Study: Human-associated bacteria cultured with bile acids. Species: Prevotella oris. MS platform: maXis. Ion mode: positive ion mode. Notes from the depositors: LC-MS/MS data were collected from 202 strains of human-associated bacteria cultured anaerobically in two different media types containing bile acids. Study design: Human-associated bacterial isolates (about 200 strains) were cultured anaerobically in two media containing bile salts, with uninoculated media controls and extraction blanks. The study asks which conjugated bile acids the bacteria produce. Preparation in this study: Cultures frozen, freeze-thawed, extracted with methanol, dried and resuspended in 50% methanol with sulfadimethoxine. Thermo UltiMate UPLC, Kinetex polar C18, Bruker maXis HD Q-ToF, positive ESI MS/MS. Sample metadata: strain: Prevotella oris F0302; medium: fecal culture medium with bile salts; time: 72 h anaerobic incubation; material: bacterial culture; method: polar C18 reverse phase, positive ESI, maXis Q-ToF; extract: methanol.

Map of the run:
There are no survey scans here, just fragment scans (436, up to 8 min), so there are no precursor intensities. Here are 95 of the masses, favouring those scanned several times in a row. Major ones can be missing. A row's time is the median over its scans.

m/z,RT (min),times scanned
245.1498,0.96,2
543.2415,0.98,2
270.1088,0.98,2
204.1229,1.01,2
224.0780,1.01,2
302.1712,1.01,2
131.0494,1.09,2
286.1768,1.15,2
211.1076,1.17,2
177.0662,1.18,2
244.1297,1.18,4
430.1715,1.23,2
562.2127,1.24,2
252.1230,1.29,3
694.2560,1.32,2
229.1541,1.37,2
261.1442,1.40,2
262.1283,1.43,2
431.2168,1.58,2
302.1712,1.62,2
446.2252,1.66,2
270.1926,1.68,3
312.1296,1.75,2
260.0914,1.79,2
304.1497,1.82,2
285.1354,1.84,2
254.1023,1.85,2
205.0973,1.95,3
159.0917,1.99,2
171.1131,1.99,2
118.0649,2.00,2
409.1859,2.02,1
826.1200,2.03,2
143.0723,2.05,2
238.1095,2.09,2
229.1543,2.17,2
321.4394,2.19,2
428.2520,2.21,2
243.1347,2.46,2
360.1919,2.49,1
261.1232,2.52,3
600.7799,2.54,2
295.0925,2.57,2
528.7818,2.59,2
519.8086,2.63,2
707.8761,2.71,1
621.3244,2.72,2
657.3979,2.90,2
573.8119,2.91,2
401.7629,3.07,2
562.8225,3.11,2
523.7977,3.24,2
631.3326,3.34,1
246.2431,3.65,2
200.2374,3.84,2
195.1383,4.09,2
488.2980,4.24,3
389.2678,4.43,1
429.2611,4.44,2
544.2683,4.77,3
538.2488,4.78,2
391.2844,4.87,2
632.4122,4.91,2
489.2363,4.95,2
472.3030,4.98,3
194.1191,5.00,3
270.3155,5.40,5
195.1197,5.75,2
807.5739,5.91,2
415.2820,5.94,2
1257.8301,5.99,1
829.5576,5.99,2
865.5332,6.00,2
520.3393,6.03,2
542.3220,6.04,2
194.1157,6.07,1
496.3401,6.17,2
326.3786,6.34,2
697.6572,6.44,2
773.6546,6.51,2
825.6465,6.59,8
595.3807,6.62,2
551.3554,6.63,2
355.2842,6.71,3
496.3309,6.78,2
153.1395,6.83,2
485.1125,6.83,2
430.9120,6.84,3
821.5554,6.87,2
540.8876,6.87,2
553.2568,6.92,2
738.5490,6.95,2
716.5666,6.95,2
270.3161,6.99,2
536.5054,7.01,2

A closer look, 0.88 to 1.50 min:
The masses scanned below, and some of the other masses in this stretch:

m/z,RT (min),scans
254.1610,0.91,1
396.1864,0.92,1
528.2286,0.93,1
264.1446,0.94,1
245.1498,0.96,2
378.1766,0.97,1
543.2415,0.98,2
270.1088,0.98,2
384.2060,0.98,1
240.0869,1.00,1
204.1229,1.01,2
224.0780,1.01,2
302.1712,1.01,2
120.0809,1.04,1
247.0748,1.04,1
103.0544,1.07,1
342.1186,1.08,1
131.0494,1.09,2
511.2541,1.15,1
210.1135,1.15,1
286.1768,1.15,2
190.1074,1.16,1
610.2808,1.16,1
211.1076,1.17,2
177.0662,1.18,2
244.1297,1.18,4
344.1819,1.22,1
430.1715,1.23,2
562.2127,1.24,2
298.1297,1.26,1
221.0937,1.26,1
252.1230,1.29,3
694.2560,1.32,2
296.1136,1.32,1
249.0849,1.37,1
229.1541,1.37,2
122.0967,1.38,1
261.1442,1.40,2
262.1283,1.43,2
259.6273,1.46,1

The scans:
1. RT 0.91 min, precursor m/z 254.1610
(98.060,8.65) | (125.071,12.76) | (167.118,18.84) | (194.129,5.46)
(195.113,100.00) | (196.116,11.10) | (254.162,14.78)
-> Ion formula C11H20N5O2+; adduct and structure open. Class: Carboxylic acids and derivatives.
Peak formulas, by exact mass:
- 195.113: C10H15N2O2+
- 194.129: C10H16N3O+
- 167.118: C9H15N2O+
- 125.071: C6H9N2O+
- 98.060: C5H8NO+

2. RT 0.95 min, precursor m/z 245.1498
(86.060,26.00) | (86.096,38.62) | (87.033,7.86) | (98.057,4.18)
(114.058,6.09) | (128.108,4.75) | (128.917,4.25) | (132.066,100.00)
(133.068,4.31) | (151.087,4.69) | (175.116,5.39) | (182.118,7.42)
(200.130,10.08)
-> C11H21N2O4+; most likely C11H20N2O4 as [M+H]+. No structure assigned. Class: Carboxylic acids and derivatives.
Candidates for C11H20N2O4 [M+H]+, with the chance of each:
- 0.10 isoleucyl-hydroxyproline, CCC(C)C(N)C(=O)N1CC(O)CC1C(=O)O
- 0.10 CC(C)CC(N)C(=O)N1CC(O)CC1C(=O)O
- 0.80 something else
Peak formulas, by exact mass:
- 182.118: C10H16NO2+
- 151.087: C8H11N2O+
- 132.066: C5H10NO3+
- 128.108: C7H14NO+
- 86.096: C5H12N+
- 86.060: C4H8NO+

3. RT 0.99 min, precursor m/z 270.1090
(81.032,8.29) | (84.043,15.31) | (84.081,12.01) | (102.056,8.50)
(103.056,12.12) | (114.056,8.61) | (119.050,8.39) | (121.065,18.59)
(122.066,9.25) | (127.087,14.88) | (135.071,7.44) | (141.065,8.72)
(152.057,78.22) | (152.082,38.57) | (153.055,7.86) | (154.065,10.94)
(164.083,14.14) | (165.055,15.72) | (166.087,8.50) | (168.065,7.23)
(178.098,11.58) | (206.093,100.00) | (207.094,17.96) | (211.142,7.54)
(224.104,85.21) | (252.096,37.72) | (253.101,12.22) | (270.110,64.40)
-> Ion formula C11H16N3O5+; adduct and structure open. Class: Carboxylic acids and derivatives.
Peak formulas, by exact mass:
- 270.110: C11H16N3O5+ (precursor)
- 224.104: C10H14N3O3+
- 206.093: C10H12N3O2+
- 178.098: C9H12N3O+
- 168.065: C8H10NO3+
- 166.087: C9H12NO2+
- 165.055: C9H9O3+
- 164.083: C10H12O2+•
- 153.055: C8H9O3+
- 152.082: C7H10N3O+
- 141.065: C6H9N2O2+
- 127.087: C6H11N2O+
- 121.065: C8H9O+
- 119.050: C8H7O+
- 114.056: C5H8NO2+
- 102.056: C4H8NO2+
- 84.081: C5H10N+

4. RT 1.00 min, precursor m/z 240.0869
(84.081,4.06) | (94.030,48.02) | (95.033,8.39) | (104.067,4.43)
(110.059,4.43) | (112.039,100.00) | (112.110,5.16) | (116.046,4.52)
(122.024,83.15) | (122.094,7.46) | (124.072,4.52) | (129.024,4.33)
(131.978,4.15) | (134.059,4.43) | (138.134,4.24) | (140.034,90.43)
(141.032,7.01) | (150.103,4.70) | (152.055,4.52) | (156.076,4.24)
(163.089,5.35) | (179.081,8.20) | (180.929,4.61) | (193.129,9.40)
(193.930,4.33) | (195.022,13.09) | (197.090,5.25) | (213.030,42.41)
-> C11H14NO5+; most likely C11H13NO5 as [M+H]+. No structure assigned. Class: Pyridines and derivatives.
Peak formulas, by exact mass:
- 152.055: C4H10NO5+
- 140.034: C6H6NO3+
- 122.024: C6H4NO2+
- 112.039: C5H6NO2+
- 94.030: C5H4NO+
- 84.081: C5H10N+

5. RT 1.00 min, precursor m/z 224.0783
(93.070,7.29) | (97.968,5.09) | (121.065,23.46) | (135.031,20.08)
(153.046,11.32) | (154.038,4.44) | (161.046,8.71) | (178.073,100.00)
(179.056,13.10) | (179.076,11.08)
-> C8H10N5O3+; most likely C8H9N5O3 as [M+H]+. No structure assigned.
Candidates for C8H9N5O3 [M+H]+, with the chance of each:
- 0.21 2-[(6-oxo-1,7-dihydropurin-2-yl)amino]propanoic acid, CC(Nc1nc2nc[nH]c2c(=O)[nH]1)C(=O)O
- 0.17 N2-Carboxyethyl-guanine, O=C(O)CCNc1nc2nc[nH]c2c(=O)[nH]1
- 0.62 something else
Peak formulas, by exact mass:
- 179.056: C7H7N4O2+
- 178.073: C7H8N5O+
- 161.046: C7H5N4O+
- 135.031: C5H3N4O+

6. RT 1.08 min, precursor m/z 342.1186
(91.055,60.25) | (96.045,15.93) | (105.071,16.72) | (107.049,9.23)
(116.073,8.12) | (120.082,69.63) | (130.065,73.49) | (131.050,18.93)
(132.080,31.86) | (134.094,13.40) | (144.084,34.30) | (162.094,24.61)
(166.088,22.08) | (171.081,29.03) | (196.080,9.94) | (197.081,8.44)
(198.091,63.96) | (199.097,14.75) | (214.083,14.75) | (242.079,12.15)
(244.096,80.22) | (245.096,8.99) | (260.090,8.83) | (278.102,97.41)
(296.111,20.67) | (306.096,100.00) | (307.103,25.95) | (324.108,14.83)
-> C15H20NO8+; most likely C15H19NO8 as [M+H]+. No structure assigned. Class: Carboxylic acids and derivatives.
Candidates for C15H19NO8 [M+H]+, with the chance of each:
- 0.13 O=C(O)C(Cc1ccccc1)NCC(=O)C(O)C(O)C(O)C(=O)O
- 0.11 O=C(O)C(Cc1ccccc1)NC(=O)C1OC(O)C(O)C(O)C1O (in silico)
- 0.76 something else
Peak formulas, by exact mass:
- 324.108: C15H18NO7+
- 306.096: C15H16NO6+
- 278.102: C14H16NO5+
- 244.096: C14H14NO3+
- 242.079: C11H14O6+•
- 214.083: C10H14O5+•
- 198.091: C13H12NO+
- 197.081: C10H13O4+
- 171.081: C12H11O+
- 132.080: C9H10N+
- 131.050: C9H7O+
- 130.065: C9H8N+
- 120.082: C8H10N+
- 107.049: C7H7O+
- 105.071: C8H9+
- 96.045: C5H6NO+
- 91.055: C7H7+

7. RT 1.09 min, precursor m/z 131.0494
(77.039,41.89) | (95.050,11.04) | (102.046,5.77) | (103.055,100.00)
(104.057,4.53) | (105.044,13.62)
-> Ion formula C9H7O+; adduct and structure open.
Peak formulas, by exact mass:
- 103.055: C8H7+
- 77.039: C6H5+

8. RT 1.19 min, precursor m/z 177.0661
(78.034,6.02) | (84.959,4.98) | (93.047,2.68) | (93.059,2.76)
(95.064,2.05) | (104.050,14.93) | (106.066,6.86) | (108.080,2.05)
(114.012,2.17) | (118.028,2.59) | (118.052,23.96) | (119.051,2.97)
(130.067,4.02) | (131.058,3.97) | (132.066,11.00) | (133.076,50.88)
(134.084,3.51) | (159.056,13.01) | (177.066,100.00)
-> C9H9N2O2+; most likely C9H8N2O2 as [M+H]+. No structure assigned.
Candidates for C9H8N2O2 [M+H]+, with the chance of each:
- 0.12 1-methylpyrrolo[2,3-c]pyridine-4-carboxylic acid, Cn1ccc2c(C(=O)O)cncc21
- 0.09 6-methyl-1H-benzimidazole-5-carboxylic acid, Cc1cc2[nH]cnc2cc1C(=O)O
- 0.03 2-methyl-1H-pyrrolo[3,2-c]pyridine-3-carboxylic acid, Cc1[nH]c2ccncc2c1C(=O)O
- 0.76 something else
Peak formulas, by exact mass:
- 177.066: C9H9N2O2+ (precursor)
- 159.056: C9H7N2O+
- 133.076: C8H9N2+
- 118.052: C7H6N2+•
- 106.066: C7H8N+
- 104.050: C7H6N+
- 78.034: C5H4N+

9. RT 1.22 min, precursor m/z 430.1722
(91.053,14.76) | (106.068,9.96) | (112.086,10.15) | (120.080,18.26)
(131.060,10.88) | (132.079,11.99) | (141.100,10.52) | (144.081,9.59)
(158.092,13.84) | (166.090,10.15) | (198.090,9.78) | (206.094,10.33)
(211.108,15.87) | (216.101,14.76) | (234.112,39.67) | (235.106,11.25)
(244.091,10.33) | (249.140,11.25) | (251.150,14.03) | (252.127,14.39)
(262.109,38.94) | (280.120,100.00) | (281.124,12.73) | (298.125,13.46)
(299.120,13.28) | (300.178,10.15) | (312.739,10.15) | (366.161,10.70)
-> C19H28NO10+; most likely C19H27NO10 as [M+H]+. No structure assigned. A better scan would help confirm this.
Peak formulas, by exact mass:
- 280.120: C14H18NO5+
- 262.109: C14H16NO4+
- 251.150: C11H23O6+
- 234.112: C13H16NO3+
- 216.101: C13H14NO2+
- 206.094: C12H14O3+•
- 144.081: C10H10N+
- 120.080: C8H10N+

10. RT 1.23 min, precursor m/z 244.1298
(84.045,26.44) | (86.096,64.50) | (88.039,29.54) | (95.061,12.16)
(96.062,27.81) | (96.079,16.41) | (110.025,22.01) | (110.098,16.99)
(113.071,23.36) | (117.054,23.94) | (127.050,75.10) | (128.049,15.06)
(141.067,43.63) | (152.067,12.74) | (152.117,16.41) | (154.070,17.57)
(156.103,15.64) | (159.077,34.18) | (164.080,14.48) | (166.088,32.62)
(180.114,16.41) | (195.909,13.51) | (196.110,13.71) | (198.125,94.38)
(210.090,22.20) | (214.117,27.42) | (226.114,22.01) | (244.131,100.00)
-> Tentative composition C10H18N3O4+. A better scan would help confirm this.

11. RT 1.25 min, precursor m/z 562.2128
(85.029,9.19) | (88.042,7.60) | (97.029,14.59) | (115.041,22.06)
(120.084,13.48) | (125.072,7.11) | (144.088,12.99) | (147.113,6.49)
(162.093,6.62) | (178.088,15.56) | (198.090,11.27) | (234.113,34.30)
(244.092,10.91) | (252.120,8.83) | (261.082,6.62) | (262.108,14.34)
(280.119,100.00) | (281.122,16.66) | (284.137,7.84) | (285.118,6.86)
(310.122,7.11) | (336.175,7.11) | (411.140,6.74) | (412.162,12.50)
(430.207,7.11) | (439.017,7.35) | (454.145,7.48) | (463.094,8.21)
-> Tentative composition C24H36NO14+. A better scan would help confirm this.
Peak formulas, by exact mass:
- 430.207: C20H32NO9+
- 412.162: C19H26NO9+
- 285.118: C10H21O9+
- 280.119: C14H18NO5+
- 262.108: C14H16NO4+
- 261.082: C7H17O10+
- 234.113: C13H16NO3+
- 162.093: C10H12NO+
- 97.029: C5H5O2+
- 85.029: C4H5O2+

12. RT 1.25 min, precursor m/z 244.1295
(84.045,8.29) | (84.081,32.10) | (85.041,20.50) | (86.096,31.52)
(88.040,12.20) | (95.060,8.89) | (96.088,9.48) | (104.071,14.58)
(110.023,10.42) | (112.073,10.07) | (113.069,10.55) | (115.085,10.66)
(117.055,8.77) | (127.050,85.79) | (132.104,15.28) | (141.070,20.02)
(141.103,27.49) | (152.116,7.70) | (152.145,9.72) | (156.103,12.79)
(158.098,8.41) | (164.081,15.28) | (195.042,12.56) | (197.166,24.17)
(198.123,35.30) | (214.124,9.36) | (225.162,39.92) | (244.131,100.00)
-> Ion formula C10H18N3O4+; adduct and structure open. A better scan would help confirm this.

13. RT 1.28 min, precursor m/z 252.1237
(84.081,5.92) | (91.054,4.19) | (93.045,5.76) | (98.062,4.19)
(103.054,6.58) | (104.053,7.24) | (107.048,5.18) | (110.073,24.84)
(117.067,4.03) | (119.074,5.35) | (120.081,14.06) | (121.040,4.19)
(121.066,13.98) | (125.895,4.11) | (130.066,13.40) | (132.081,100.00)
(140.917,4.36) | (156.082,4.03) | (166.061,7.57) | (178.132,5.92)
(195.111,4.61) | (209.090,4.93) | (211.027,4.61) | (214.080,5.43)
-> Tentative composition C13H18NO4+.
Peak formulas, by exact mass:
- 132.081: C9H10N+
- 130.066: C9H8N+
- 121.066: C8H9O+
- 120.081: C8H10N+
- 103.054: C8H7+
- 91.054: C7H7+
- 84.081: C5H10N+

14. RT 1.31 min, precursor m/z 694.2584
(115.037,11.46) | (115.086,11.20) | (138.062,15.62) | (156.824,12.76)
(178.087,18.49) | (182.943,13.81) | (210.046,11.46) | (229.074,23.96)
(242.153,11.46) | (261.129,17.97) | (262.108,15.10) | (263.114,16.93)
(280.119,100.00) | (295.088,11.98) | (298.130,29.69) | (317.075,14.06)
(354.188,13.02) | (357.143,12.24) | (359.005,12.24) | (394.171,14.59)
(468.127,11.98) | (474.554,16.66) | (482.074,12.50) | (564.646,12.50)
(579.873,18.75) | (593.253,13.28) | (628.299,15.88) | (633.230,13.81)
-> Tentative composition C29H44NO18+. A better scan would help confirm this.
Peak formulas, by exact mass:
- 633.230: C27H39NO16+•
- 468.127: C21H24O12+•
- 394.171: C16H28NO10+
- 357.143: C16H23NO8+•
- 354.188: C25H24NO+
- 317.075: C12H15NO9+•
- 298.130: C14H20NO6+
- 280.119: C14H18NO5+
- 263.114: C11H19O7+
- 262.108: C14H16NO4+
- 261.129: C19H17O+
- 242.153: C16H20NO+
- 229.074: C13H11NO3+•
- 178.087: C10H12NO2+

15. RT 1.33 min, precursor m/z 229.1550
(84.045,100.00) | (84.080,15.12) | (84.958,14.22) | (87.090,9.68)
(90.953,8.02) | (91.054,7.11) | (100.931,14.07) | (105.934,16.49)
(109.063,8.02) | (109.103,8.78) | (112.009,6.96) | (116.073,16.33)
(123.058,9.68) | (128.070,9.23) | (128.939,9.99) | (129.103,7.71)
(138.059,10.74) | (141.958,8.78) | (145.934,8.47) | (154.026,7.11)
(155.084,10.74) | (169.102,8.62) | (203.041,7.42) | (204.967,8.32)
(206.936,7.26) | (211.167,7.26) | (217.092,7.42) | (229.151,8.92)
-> C11H21N2O3+; most likely C11H20N2O3 as [M+H]+. No structure assigned. A better scan would help confirm this.
Peak formulas, by exact mass:
- 129.103: C6H13N2O+
- 128.070: C6H10NO2+
- 91.054: C7H7+
- 84.080: C5H10N+
- 84.045: C4H6NO+

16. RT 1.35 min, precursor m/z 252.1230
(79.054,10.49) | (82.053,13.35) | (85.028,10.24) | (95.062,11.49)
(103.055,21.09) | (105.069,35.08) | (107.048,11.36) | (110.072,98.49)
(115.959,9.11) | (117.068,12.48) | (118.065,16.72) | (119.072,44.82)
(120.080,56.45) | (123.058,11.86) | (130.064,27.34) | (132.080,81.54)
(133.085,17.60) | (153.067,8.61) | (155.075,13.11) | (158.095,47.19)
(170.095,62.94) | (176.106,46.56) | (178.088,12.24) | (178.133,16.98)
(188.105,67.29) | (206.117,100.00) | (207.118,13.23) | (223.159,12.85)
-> Ion formula C13H18NO4+; adduct and structure open. A better scan would help confirm this.

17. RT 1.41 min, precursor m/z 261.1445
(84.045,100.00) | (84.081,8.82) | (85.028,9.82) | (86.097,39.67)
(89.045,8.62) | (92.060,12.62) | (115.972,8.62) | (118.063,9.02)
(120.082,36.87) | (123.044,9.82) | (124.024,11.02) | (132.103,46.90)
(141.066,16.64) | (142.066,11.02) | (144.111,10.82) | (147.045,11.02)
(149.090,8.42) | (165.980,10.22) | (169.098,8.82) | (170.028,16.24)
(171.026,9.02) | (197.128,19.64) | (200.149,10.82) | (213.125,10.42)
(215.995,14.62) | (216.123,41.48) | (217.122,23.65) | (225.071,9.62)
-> Tentative composition C11H21N2O5+. Class: Carboxylic acids and derivatives.
Candidates for C11H20N2O5 [M+H]+, with the chance of each:
- 0.13 gamma-Glu-Ile, CCC(C)C(NC(=O)CCC(N)C(=O)O)C(=O)O
- 0.06 gamma-Glutamylleucine, CC(C)CC(NC(=O)CCC(N)C(=O)O)C(=O)O
- 0.05 Glu-Leu, CC(C)CC(NC(=O)C(N)CCC(=O)O)C(=O)O
- 0.05 2-[[(4S)-4-amino-4-carboxybutanoyl]amino]hexanoic acid, CCCCC(NC(=O)CCC(N)C(=O)O)C(=O)O
- 0.71 something else
Peak formulas, by exact mass:
- 216.123: C10H18NO4+
- 213.125: C10H17N2O3+
- 197.128: C10H17N2O2+
- 169.098: C8H13N2O2+
- 147.045: C9H7O2+
- 142.066: C10H8N+
- 141.066: C6H9N2O2+
- 132.103: C6H14NO2+
- 124.024: C2H6NO5+
- 123.044: C7H7O2+
- 120.082: C8H10N+
- 86.097: C5H12N+
- 85.028: C4H5O2+
- 84.081: C5H10N+
- 84.045: C4H6NO+

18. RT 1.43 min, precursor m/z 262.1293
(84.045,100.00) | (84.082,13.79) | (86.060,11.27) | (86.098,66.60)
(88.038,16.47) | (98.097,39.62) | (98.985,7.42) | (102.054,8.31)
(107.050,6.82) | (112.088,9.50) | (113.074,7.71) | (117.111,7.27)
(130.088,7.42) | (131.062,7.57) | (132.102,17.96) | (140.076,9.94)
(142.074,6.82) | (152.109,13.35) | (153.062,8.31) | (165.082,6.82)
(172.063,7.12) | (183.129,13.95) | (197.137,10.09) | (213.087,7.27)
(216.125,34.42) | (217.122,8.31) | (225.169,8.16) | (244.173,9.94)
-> C11H20NO6+; most likely C11H19NO6 as [M+H]+. No structure assigned. Class: Carboxylic acids and derivatives. A better scan would help confirm this.
Peak formulas, by exact mass:
- 216.125: C10H18NO4+
- 132.102: C6H14NO2+
- 102.054: C4H8NO2+
- 98.097: C6H12N+
- 86.060: C4H8NO+
- 84.045: C4H6NO+

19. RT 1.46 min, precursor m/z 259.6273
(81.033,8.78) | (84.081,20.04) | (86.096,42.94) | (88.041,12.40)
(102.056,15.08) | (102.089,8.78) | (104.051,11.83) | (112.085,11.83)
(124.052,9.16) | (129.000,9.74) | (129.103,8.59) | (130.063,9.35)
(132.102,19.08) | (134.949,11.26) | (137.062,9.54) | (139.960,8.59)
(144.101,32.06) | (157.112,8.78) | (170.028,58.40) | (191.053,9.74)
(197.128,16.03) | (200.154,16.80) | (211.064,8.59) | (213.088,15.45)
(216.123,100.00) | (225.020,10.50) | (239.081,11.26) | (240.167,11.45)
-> No confident formula. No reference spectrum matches.

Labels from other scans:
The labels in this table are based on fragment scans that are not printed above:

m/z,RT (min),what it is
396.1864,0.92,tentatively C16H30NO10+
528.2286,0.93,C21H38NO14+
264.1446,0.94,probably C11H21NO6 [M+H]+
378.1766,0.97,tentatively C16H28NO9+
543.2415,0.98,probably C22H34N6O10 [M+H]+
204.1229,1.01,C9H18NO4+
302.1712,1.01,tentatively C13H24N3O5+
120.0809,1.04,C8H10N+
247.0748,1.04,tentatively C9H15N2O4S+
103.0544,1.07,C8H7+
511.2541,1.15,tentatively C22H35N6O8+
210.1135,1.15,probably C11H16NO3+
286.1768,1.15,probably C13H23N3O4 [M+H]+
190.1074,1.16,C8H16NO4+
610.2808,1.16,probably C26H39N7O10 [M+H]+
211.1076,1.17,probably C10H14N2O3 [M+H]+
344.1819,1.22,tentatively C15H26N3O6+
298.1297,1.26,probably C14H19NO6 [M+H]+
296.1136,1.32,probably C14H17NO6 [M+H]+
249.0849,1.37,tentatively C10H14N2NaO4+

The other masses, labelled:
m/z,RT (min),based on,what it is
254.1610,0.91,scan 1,C11H20N5O2+
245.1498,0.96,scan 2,probably C11H20N2O4 [M+H]+
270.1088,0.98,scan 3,C11H16N3O5+
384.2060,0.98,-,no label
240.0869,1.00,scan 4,probably C11H13NO5 [M+H]+
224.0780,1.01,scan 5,probably C8H9N5O3 [M+H]+
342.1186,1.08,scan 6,probably C15H19NO8 [M+H]+
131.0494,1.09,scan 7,C9H7O+
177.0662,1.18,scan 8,probably C9H8N2O2 [M+H]+
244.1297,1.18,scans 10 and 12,tentatively C10H18N3O4+
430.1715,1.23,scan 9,probably C19H27NO10 [M+H]+
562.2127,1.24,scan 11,tentatively C24H36NO14+
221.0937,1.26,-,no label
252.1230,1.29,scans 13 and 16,tentatively C13H18NO4+
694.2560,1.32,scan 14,tentatively C29H44NO18+
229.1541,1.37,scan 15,probably C11H20N2O3 [M+H]+
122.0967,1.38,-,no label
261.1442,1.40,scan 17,tentatively C11H21N2O5+
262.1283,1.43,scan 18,probably C11H19NO6 [M+H]+
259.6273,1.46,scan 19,no label